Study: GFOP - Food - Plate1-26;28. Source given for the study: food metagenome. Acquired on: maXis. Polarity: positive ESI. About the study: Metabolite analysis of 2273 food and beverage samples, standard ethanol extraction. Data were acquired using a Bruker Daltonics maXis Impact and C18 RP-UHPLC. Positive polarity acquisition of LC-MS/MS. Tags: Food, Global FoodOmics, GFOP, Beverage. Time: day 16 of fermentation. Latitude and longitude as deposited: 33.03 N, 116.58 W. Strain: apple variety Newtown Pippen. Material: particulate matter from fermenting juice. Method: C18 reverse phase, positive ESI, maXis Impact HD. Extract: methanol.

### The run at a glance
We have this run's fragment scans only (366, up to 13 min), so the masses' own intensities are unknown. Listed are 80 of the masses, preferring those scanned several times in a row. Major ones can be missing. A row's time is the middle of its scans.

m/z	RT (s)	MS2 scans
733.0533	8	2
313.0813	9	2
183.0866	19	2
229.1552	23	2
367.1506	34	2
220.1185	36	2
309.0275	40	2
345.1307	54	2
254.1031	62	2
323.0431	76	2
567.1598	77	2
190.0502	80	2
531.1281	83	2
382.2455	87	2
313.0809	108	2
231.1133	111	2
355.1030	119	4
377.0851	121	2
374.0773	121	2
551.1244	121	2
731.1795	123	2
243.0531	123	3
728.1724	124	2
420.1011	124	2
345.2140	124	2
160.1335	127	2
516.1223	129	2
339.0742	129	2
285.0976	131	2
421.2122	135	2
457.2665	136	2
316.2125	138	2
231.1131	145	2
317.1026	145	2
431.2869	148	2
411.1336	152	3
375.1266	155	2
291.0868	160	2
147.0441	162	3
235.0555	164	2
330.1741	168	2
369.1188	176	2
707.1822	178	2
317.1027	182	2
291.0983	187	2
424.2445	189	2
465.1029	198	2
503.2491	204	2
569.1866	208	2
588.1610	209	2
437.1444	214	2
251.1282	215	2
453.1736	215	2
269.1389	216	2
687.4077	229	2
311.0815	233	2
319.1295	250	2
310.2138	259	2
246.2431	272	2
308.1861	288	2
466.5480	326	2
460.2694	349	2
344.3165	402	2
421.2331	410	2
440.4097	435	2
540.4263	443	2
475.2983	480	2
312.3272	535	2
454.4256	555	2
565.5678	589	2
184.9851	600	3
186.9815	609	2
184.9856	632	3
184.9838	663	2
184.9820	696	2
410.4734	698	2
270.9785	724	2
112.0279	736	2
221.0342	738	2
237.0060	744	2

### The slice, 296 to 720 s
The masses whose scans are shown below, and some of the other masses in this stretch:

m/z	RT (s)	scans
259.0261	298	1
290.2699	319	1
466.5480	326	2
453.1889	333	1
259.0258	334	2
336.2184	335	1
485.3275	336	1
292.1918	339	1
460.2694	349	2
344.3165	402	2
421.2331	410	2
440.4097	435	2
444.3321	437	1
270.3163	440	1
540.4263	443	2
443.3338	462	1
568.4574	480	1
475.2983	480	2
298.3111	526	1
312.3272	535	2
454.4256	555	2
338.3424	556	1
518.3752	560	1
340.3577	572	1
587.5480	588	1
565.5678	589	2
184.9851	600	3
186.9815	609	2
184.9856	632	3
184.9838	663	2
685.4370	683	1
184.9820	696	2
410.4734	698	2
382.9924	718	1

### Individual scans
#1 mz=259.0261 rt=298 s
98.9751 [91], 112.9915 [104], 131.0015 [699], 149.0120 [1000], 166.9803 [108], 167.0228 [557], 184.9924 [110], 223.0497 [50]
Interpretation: Likely metal adduct ion.

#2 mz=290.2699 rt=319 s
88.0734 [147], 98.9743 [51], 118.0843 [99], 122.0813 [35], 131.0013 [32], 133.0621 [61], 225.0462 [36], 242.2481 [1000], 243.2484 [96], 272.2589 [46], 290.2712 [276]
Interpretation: Tentative composition C16H36NO3+. This scan alone may not settle the call.
Fragment ions: 290.2712: precursor | 272.2589: C16H34NO2+ loss of H2O | 242.2481: C15H32NO+ loss of CH4O2

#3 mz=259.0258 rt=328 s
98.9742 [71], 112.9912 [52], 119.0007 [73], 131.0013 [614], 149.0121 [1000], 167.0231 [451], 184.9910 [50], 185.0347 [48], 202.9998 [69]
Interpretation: Likely metal adduct ion.

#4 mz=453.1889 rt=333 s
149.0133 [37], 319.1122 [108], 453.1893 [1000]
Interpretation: The ion is C24H30NaO7+. This ion alone may not settle the call.

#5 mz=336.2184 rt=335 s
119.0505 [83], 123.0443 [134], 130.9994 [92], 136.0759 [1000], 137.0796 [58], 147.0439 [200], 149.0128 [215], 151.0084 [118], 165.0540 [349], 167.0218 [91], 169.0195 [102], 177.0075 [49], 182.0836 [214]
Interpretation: [M+H]+ of C19H29NO4, probably C10:0 N-Acyl Tyrosine, CCCCCCCCCC(=O)NC(Cc1ccc(O)cc1)C(=O)O. Class: Carboxylic acids and derivatives.
Fragment ions: 165.0540: C9H9O3+ (piece *C(Cc1ccc(O)cc1)C(=O)O) | 147.0439: C9H7O2+ | 136.0759: C8H10NO+ tyrosine immonium | 123.0443: C7H7O2+
Chance of each structure for C19H29NO4 [M+H]+: 0.73 C10:0 N-Acyl Tyrosine, CCCCCCCCCC(=O)NC(Cc1ccc(O)cc1)C(=O)O | 0.27 not listed

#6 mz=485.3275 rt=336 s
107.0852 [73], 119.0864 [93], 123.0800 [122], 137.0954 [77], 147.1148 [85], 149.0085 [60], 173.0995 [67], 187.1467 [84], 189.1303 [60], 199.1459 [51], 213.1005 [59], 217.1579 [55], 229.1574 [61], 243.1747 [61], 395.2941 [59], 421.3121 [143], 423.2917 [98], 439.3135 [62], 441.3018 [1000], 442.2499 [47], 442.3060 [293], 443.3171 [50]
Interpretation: The ion is C30H45O5+. This scan alone may not settle the call.

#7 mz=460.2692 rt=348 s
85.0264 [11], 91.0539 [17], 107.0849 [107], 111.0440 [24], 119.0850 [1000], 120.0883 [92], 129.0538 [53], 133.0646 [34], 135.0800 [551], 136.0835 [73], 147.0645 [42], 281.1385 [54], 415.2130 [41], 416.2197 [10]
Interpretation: By mass alone: 135.0800 C9H11O+, 119.0850 C9H11+, 107.0849 C8H11+. No formula scored well. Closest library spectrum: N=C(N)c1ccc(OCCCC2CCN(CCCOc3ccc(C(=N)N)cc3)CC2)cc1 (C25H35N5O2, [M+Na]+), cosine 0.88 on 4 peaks; too weak to name it.

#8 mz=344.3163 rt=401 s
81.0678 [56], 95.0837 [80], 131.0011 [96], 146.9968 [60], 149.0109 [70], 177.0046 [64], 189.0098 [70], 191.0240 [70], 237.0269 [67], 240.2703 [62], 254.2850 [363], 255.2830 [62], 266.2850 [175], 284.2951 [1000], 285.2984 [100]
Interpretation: Tentative composition C20H42NO3+. This spectrum alone may not be enough to confirm it.
Fragment ions: 284.2951: C18H38NO+ loss of C2H4O2
Chance of each structure for C20H41NO3 [M+H]+: 0.10 N,N-bis(2-hydroxyethyl)hexadecanamide, CCCCCCCCCCCCCCCC(=O)N(CCO)CCO | 0.90 not listed

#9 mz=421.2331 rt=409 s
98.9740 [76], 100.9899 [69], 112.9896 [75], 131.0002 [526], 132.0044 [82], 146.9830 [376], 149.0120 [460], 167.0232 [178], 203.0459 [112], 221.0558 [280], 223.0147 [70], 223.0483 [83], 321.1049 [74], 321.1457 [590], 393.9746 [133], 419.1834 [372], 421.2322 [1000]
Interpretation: The ion is C18H39NaO7P+. This scan alone may not settle the call.

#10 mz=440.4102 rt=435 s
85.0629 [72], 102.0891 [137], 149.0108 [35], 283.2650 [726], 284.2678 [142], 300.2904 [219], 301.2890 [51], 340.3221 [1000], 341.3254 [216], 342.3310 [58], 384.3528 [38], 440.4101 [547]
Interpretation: The ion is C27H54NO3+. This scan alone may not settle the call.

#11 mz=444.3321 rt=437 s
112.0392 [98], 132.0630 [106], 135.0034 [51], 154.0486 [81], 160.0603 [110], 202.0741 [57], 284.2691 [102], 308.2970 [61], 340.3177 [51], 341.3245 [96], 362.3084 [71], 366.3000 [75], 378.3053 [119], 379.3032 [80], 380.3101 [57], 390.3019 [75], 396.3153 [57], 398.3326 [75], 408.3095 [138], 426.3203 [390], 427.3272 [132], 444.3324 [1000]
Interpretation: Losses from the precursor: H2O to 426.3203, 2 H2O to 408.3095. Formula candidates: C24H46NO6+ 0.93. If right, neutral C24H45NO6, [M+H]+. Assuming C24H46NO6+: fragment formulas: 426.3203 C24H44NO5+, 408.3095 C24H42NO4+, 379.3032 C20H43O6+, 366.3000 C22H40NO3+, 160.0603 C6H10NO4+, 154.0486 C7H8NO3+, 112.0392 C5H6NO2+. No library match.

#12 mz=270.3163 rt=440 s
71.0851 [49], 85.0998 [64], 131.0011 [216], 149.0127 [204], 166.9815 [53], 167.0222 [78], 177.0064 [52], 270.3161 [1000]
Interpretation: The ion is C18H40N+.

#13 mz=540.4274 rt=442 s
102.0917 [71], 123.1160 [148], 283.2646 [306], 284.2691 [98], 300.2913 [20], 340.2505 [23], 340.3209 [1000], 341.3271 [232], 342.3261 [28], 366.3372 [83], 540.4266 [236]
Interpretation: C31H58NO6+; most likely C31H57NO6 as [M+H]+. No structure assigned. Class: Fatty Acyls.
Fragment ions: 540.4266: precursor | 366.3372: C23H44NO2+ | 340.3209: C21H42NO2+ | 123.1160: C9H15+ | 102.0917: C5H12NO+
Chance of each structure for C31H57NO6 [M+H]+: 0.23 CCCCCCCCCCCCCCCC(=O)OCCN1C(C)(C)CC(OC(=O)CCC(=O)O)CC1(C)C (in silico) | 0.77 not listed

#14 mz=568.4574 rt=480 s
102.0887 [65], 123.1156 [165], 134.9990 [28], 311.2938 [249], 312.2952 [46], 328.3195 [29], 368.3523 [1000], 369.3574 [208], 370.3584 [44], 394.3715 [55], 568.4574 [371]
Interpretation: C33H62NO6+; most likely C33H61NO6 as [M+H]+. No structure assigned.
Fragment ions: 568.4574: precursor | 368.3523: C23H46NO2+ | 311.2938: C20H39O2+
Chance of each structure for C33H61NO6 [M+H]+: 0.21 CCCCCCCCCCCCCCCCCC(=O)OCCN1C(C)(C)CC(OC(=O)CCC(=O)O)CC1(C)C (in silico) | 0.79 not listed

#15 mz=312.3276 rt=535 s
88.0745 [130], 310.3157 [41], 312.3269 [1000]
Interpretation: The ion is C20H42NO+. This scan alone may not settle the call.

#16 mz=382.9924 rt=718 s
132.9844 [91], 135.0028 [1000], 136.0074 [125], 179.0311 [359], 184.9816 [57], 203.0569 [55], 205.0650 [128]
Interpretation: Formula candidates: C15H12ClN2O4S2+ 0.34. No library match.

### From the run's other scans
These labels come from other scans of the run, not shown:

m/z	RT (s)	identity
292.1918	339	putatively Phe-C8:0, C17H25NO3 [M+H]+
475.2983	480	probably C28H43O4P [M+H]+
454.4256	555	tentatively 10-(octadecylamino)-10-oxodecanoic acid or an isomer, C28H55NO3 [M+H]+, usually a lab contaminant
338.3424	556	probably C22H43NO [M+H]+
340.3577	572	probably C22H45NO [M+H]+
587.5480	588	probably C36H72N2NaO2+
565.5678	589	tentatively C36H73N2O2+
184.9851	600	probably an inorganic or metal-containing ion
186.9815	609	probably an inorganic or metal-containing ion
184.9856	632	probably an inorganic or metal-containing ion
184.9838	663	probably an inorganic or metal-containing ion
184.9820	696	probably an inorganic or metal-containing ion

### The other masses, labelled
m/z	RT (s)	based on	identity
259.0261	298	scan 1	probably a metal adduct ion
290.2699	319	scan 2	tentatively C16H36NO3+
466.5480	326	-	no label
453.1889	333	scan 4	probably C24H30NaO7+
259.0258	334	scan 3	probably a metal adduct ion
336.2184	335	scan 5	likely C10:0 N-Acyl Tyrosine, C19H29NO4 [M+H]+
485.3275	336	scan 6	probably C30H45O5+
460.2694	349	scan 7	no label
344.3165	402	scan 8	tentatively C20H42NO3+
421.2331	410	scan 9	probably C18H39NaO7P+
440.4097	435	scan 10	probably C27H54NO3+
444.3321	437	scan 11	no label
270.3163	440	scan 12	probably C18H40N+
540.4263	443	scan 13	probably C31H57NO6 [M+H]+
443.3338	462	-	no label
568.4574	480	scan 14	probably C33H61NO6 [M+H]+
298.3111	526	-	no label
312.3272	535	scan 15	probably C20H42NO+
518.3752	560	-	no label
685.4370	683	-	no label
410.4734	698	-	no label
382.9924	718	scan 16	no label